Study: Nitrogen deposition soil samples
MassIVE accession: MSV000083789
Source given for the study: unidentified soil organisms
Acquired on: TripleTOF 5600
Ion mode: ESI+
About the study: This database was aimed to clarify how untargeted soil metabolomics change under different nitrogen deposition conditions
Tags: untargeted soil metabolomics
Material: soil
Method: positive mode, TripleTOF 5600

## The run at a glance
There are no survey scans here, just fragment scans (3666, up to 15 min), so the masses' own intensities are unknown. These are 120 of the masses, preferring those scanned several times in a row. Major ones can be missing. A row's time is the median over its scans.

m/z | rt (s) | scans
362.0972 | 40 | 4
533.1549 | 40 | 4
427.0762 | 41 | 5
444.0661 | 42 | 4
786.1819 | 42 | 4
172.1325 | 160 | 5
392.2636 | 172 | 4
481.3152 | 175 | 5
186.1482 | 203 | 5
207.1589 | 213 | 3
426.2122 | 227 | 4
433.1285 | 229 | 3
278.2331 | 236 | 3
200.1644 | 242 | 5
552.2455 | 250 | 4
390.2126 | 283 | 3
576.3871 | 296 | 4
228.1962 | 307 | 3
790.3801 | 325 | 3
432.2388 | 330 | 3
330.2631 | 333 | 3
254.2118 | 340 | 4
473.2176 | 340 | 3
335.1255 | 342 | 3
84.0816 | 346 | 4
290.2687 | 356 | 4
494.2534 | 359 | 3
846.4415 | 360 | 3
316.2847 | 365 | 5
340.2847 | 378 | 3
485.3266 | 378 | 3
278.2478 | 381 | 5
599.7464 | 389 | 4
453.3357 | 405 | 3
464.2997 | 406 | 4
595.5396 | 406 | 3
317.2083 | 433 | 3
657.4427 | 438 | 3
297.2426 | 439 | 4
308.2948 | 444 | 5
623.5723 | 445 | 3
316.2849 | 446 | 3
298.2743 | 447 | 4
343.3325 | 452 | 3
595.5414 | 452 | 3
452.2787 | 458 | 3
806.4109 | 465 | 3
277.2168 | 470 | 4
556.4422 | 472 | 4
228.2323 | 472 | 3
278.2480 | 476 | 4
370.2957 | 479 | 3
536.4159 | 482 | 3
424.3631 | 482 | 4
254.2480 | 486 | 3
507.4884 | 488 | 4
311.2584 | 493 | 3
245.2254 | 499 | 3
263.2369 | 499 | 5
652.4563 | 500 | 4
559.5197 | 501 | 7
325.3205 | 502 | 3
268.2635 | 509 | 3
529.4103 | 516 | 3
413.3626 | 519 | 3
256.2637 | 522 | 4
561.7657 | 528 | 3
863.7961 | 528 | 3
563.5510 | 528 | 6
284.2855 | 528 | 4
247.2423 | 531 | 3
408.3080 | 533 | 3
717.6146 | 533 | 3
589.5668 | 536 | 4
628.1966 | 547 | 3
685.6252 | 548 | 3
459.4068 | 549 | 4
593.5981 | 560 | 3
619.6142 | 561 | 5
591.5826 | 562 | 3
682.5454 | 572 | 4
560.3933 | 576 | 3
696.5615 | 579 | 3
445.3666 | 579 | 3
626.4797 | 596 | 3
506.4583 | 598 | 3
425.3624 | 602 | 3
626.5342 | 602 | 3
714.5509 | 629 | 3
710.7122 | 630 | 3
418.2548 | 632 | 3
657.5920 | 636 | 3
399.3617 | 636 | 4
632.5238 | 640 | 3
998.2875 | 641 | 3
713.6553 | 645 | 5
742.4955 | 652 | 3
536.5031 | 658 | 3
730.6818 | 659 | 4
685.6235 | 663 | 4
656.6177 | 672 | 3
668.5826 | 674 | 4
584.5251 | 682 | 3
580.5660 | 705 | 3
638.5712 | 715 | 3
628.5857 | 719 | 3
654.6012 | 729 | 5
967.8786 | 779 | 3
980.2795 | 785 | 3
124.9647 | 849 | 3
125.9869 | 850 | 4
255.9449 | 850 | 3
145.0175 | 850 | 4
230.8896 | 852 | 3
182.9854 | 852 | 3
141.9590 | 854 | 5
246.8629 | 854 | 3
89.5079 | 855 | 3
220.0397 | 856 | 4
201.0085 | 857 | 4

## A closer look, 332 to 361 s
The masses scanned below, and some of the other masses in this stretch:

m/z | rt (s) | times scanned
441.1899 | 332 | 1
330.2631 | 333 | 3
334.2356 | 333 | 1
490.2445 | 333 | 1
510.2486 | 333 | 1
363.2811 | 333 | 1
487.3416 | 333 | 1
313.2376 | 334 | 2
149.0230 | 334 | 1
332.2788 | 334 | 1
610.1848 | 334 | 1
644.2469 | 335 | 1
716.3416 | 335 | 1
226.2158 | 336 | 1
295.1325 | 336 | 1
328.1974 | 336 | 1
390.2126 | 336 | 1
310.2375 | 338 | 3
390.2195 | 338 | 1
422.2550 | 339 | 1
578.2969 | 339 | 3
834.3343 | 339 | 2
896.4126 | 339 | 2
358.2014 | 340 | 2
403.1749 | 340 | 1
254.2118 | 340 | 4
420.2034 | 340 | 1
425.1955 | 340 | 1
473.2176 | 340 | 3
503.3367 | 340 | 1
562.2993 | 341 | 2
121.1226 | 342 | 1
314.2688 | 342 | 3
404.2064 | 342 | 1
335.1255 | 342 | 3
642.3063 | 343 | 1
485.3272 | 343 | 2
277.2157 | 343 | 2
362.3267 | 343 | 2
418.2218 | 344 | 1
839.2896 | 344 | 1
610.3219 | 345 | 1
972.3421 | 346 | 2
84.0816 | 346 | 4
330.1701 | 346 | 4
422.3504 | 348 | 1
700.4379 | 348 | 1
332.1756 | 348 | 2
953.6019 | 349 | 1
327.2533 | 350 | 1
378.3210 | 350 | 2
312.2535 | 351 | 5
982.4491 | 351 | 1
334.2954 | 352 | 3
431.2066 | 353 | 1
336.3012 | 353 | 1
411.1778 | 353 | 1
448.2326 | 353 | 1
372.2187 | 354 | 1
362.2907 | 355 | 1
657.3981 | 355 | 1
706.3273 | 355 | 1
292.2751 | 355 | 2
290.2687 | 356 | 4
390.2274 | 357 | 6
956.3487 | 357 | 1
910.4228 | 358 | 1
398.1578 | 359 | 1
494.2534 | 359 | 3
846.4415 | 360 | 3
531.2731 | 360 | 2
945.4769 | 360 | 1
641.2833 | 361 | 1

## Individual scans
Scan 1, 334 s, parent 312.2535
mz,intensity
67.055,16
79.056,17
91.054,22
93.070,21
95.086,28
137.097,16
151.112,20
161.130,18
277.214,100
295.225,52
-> Composition C18H34NO3+; not identified further.
Fragment ions: 67.055 C5H7+; 91.054 C7H7+; 93.070 C7H9+; 95.086 C7H11+; 137.097 C9H13O+; 151.112 C10H15O+; 277.214 C18H29O2+; 295.225 C18H31O3+

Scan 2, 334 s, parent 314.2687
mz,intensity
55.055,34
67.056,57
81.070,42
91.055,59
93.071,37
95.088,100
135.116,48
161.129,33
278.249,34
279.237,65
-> Tentative composition C18H36NO3+. This scan alone may not settle the call. Some main peaks are unassigned, so the spectrum may be mixed.

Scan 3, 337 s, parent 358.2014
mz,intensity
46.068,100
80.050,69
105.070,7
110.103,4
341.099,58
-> Tentative composition C21H28NO4+. Some main peaks are unassigned, so the spectrum may be mixed.

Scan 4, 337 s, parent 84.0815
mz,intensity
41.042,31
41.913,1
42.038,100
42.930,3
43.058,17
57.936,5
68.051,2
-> Tentative composition C5H10N+. This ion alone may not settle the call. Some main peaks are unassigned, so the spectrum may be mixed.

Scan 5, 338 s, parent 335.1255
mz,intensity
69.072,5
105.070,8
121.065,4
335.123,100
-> Likely formula C19H20O4 ([M+Na]+, ion C19H20NaO4+). This ion alone may not settle the call.
Fragment ions: 105.070 C8H9+; 121.065 C8H9O+; 335.123 precursor

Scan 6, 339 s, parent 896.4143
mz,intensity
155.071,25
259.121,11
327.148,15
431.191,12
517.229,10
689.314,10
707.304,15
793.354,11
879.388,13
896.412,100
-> Tentative composition C40H66NO21+. This scan alone may not settle the call.
Fragment ions: 155.071 C8H11O3+; 259.121 C15H17NO3+•; 327.148 C19H21NO4+•; 431.191 C20H31O10+; 517.229 C24H37O12+; 689.314 C28H51NO18+•; 707.304 C31H49NO17+•; 793.354 C36H57O19+; 879.388 C40H63O21+; 896.412 precursor

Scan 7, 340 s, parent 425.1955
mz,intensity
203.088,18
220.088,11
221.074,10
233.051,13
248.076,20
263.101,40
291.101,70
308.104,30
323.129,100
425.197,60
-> Tentative composition C25H29O6+. This scan alone may not settle the call.
Fragment ions: 220.088 C16H12O+•; 291.101 C19H15O3+; 308.104 C19H16O4+•; 323.129 C20H19O4+; 425.197 precursor

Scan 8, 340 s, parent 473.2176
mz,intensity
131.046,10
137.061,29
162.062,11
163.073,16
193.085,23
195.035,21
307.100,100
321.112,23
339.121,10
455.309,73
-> Tentative composition C26H33O8+. This scan alone may not settle the call. Some main peaks are unassigned, so the spectrum may be mixed.

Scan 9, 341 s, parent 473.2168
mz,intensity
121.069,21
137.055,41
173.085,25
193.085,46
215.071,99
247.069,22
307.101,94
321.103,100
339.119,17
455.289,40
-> Tentative composition C26H33O8+. This scan alone may not settle the call. Some main peaks are unassigned, so the spectrum may be mixed.

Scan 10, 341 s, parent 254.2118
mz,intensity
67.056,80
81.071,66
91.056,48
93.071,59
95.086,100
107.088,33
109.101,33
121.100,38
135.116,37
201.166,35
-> Composition C15H28NO2+; not identified further. This scan alone may not settle the call.

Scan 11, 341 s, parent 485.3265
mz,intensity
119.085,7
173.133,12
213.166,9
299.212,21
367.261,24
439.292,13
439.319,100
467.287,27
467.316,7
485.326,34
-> Likely formula C30H44O5 ([M+H]+, ion C30H45O5+).
Fragment ions: 119.085 C9H11+; 173.133 C13H17+; 367.261 C25H35O2+; 439.319 C29H43O3+; 467.316 C30H43O4+; 485.326 precursor

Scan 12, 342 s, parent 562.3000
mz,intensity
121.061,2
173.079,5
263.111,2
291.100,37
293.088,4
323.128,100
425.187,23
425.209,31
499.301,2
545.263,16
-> Tentative composition C30H44NO9+. Some main peaks are unassigned, so the spectrum may be mixed.

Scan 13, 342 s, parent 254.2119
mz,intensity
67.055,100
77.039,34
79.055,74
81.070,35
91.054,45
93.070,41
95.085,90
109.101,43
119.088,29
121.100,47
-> Composition C15H28NO2+; not identified further.
Fragment ions: 67.055 C5H7+; 77.039 C6H5+; 79.055 C6H7+; 81.070 C6H9+; 91.054 C7H7+; 93.070 C7H9+; 95.085 C7H11+; 109.101 C8H13+; 121.100 C9H13+

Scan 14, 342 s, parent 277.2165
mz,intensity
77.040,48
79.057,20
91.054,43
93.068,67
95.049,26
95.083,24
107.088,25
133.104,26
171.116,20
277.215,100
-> Composition C18H29O2+; not identified further. Possibly formed in the source.

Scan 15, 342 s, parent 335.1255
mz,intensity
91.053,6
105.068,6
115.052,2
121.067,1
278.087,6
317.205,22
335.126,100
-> Tentative composition C19H20NaO4+. This ion alone may not settle the call.

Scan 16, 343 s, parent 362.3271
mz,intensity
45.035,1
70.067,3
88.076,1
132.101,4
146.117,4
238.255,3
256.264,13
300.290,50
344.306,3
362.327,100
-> [M+H]+ of C20H43NO4; a weak lead is CCCCCCCCCCCCN(CCOCCO)CCOCCO or something close to it. Class: Organonitrogen compounds.
Fragment ions: 132.101 C6H14NO2+; 146.117 C7H16NO2+; 256.264 C16H34NO+; 300.290 C18H38NO2+; 362.327 precursor

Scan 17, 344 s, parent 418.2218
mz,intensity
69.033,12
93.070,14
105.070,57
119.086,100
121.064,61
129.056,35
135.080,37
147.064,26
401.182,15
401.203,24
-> Composition C23H32NO6+; not identified further.
Fragment ions: 69.033 C4H5O+; 93.070 C7H9+; 105.070 C8H9+; 119.086 C9H11+; 121.064 C8H9O+; 135.080 C9H11O+

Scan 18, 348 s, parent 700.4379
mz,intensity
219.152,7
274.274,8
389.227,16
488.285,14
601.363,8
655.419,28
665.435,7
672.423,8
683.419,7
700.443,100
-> Neutral losses: CH3NO to 655.419. Formula: undetermined. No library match.

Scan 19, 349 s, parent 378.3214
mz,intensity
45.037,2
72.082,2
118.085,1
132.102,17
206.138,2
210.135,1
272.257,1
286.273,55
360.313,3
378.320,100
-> Composition C20H44NO5+; not identified further.
Fragment ions: 132.102 C6H14NO2+; 286.273 C17H36NO2+; 360.313 C20H42NO4+; 378.320 precursor
Structure candidates for C20H44NO5 [M]+, most likely first: CCCCCCCCCCCC[N+](CCO)(CC(O)CO)CC(O)CO (in silico): 20%; not listed: 80%

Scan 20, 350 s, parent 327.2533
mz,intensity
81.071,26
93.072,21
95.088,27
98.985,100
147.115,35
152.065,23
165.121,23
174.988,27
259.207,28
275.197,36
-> Tentative composition C19H35O4+. Some main peaks are unassigned, so the spectrum may be mixed.

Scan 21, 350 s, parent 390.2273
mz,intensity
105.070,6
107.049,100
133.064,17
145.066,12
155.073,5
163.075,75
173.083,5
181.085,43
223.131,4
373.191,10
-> Likely formula C22H28O5 ([M+NH4]+, ion C22H32NO5+). Class: Benzene and substituted derivatives.
Fragment ions: 105.070 C8H9+; 107.049 C7H7O+; 145.066 C10H9O+; 163.075 C10H11O2+; 181.085 C10H13O3+
Structure candidates for C22H28O5 [M+NH4]+, most likely first: CC(C)OCC(O)COc1ccc(Cc2ccc(OCC3CO3)cc2)cc1 (in silico): 16%; not listed: 84%

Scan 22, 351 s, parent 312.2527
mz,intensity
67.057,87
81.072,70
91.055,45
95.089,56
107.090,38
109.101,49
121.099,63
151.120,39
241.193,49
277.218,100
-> Tentative composition C18H34NO3+. Some main peaks are unassigned, so the spectrum may be mixed.

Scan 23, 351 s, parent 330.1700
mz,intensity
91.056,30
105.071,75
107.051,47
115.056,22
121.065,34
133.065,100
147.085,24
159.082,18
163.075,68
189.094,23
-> [M+NH4]+ of C19H20O4; a weak lead is c1cc(OCC2CO2)ccc1Cc1ccc(OCC2CO2)cc1 or something close to it. Class: Benzene and substituted derivatives.
Fragment ions: 105.071 C8H9+; 121.065 C8H9O+; 133.065 C9H9O+; 163.075 C10H11O2+
Structure candidates for C19H20O4 [M+NH4]+, most likely first: c1cc(OCC2CO2)ccc1Cc1ccc(OCC2CO2)cc1: 30%; c1ccc(OCC2CO2)c(Cc2ccccc2OCC2CO2)c1: 12%; c1ccc(OCC2CO2)c(Cc2ccc(OCC3CO3)cc2)c1: 7%; not listed: 51%

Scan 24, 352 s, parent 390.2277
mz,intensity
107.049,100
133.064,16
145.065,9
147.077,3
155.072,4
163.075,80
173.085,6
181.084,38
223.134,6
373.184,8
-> Likely formula C22H28O5 ([M+NH4]+, ion C22H32NO5+). Class: Benzene and substituted derivatives.
Fragment ions: 107.049 C7H7O+; 133.064 C9H9O+; 145.065 C10H9O+; 163.075 C10H11O2+; 223.134 C13H19O3+
Structure candidates for C22H28O5 [M+NH4]+, most likely first: CC(C)OCC(O)COc1ccc(Cc2ccc(OCC3CO3)cc2)cc1 (in silico): 16%; not listed: 84%

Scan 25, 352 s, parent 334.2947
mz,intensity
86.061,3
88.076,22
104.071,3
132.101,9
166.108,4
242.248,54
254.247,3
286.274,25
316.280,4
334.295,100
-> Composition C18H40NO4+; not identified further. Class: Organonitrogen compounds.
Fragment ions: 86.061 C4H8NO+; 88.076 C4H10NO+; 104.071 C4H10NO2+; 132.101 C6H14NO2+; 166.108 C6H16NO4+; 242.248 C15H32NO+; 254.247 C16H32NO+; 286.274 C17H36NO2+; 334.295 precursor

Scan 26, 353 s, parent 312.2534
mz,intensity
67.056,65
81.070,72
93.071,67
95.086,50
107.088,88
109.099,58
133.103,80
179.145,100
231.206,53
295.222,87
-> Composition C18H34NO3+; not identified further. This scan alone may not settle the call.

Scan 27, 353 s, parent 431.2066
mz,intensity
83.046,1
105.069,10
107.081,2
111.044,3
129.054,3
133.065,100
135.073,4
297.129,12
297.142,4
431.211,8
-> Likely formula C24H30O7 ([M+H]+, ion C24H31O7+). Class: Benzene and substituted derivatives.
Fragment ions: 105.069 C8H9+; 133.065 C9H9O+; 297.129 C22H17O+; 431.211 precursor

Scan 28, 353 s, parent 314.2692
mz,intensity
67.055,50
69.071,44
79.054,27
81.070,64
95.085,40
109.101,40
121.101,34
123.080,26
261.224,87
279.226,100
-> Composition C18H36NO3+; not identified further.
Fragment ions: 67.055 C5H7+; 69.071 C5H9+; 79.054 C6H7+; 81.070 C6H9+; 95.085 C7H11+; 109.101 C8H13+; 121.101 C9H13+; 123.080 C8H11O+

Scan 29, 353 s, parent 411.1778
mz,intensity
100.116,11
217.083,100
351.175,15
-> Composition C22H28NaO6+; not identified further.
Fragment ions: 217.083 C11H14NaO3+

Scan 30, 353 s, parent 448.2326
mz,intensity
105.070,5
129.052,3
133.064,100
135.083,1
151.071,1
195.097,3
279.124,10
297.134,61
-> Comes out with scan 27, and the two masses fit one molecule, C24H30O7, as [M+H]+ there and [M+NH4]+ here. That would make the ion C24H34NO7+.
Fragment ions: 105.070 C8H9+; 133.064 C9H9O+; 279.124 C15H19O5+; 297.134 C15H21O6+

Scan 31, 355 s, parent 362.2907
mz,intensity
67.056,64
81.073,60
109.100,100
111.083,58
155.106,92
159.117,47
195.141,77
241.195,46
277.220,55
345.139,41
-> Composition C19H40NO5+; not identified further. Some main peaks are unassigned, so the spectrum may be mixed.

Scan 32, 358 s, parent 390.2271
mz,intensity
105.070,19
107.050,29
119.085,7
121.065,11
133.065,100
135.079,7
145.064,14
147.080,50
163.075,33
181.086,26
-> Composition C22H32NO5+; not identified further.
Fragment ions: 105.070 C8H9+; 107.050 C7H7O+; 119.085 C9H11+; 121.065 C8H9O+; 133.065 C9H9O+; 135.079 C9H11O+; 145.064 C10H9O+; 147.080 C10H11O+; 163.075 C10H11O2+; 181.086 C10H13O3+

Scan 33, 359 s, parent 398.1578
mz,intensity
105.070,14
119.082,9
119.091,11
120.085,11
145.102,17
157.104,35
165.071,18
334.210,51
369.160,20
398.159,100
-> Fragments with one fitting formula: 145.102 C11H13+, 105.070 C8H9+. Formula: undetermined. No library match.

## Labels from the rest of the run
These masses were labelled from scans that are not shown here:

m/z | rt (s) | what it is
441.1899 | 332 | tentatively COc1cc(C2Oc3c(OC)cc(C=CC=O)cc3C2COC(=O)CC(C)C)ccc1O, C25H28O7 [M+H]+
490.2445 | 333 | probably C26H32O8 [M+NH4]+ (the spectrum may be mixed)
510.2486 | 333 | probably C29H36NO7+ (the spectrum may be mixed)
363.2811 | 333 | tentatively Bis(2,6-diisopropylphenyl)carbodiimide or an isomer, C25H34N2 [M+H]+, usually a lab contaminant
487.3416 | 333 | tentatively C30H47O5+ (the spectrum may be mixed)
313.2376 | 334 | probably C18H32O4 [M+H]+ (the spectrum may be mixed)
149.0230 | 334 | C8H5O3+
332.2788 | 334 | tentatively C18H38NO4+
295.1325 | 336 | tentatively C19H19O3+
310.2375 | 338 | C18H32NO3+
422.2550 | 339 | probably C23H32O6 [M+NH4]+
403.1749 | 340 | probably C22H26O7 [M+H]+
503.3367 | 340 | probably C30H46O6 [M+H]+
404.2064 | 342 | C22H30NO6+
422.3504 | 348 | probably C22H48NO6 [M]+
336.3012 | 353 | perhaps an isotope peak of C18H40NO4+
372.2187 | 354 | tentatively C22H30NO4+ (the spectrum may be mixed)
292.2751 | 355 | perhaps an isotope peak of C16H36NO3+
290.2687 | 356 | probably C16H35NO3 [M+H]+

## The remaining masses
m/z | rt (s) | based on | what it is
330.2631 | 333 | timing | probably [M+NH4]+ of the molecule that gives 313.2376 (C18H32O4)
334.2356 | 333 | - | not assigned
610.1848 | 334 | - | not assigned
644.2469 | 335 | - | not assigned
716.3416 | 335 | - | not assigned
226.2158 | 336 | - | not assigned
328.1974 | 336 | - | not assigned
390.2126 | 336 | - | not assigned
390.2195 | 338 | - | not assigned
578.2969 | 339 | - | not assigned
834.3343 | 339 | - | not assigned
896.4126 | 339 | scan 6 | tentatively C40H66NO21+
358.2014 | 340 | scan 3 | tentatively C21H28NO4+ (the spectrum may be mixed)
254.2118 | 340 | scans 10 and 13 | probably C15H28NO2+
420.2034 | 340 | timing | probably [M+NH4]+ of the molecule that gives 403.1749 (C22H26O7)
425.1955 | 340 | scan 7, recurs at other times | tentatively C25H29O6+ (perhaps background, or a peak's tail)
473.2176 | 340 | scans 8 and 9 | tentatively C26H33O8+ (the spectrum may be mixed)
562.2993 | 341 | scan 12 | tentatively C30H44NO9+ (the spectrum may be mixed)
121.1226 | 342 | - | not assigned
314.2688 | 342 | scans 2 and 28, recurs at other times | tentatively C18H36NO3+ (the spectrum may be mixed) (perhaps background, or a peak's tail)
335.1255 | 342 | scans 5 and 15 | probably C19H20O4 [M+Na]+
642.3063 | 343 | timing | probably [2M+NH4]+ of the molecule that gives 335.1255 (C19H20O4)
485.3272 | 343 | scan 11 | probably C30H44O5 [M+H]+
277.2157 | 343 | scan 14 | probably C18H29O2+
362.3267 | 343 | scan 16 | tentatively CCCCCCCCCCCCN(CCOCCO)CCOCCO or an isomer, C20H43NO4 [M+H]+, usually a lab contaminant
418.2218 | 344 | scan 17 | C23H32NO6+
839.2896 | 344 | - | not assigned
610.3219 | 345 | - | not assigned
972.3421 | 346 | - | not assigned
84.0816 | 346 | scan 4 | tentatively C5H10N+ (the spectrum may be mixed)
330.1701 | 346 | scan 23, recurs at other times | tentatively c1cc(OCC2CO2)ccc1Cc1ccc(OCC2CO2)cc1 or an isomer, C19H20O4 [M+NH4]+, usually a lab contaminant (perhaps background, or a peak's tail)
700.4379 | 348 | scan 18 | not assigned
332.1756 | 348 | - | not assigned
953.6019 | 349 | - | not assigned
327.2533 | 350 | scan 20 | tentatively C19H35O4+ (the spectrum may be mixed)
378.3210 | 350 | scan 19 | C20H44NO5+
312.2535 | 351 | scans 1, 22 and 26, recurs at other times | C18H34NO3+ (perhaps background, or a peak's tail)
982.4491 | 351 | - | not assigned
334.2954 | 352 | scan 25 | C18H40NO4+
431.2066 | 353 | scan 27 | probably C24H30O7 [M+H]+
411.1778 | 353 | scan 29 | C22H28NaO6+
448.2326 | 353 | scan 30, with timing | probably [M+NH4]+ of the molecule that gives 431.2066 (C24H30O7)
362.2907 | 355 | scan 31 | probably C19H40NO5+ (the spectrum may be mixed)
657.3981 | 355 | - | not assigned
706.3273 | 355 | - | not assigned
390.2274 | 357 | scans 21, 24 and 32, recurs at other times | probably C22H28O5 [M+NH4]+ (perhaps background, or a peak's tail)
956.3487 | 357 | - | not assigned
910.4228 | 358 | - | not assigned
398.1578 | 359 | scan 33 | not assigned
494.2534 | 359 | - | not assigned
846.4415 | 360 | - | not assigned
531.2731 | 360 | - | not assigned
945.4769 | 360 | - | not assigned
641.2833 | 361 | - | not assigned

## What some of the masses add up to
- At 334 s, 2 masses probably come from one molecule, C18H32O4: 313.2376 [M+H]+ and 330.2631 [M+NH4]+.
- At 340 s, 2 masses probably come from one molecule, C22H26O7: 403.1749 [M+H]+ and 420.2034 [M+NH4]+.
- At 342 s, 2 masses probably come from one molecule, C19H20O4: 335.1255 [M+Na]+ and 642.3063 [2M+NH4]+.
- At 353 s, 2 masses probably come from one molecule, C24H30O7: 431.2066 [M+H]+ and 448.2326 [M+NH4]+.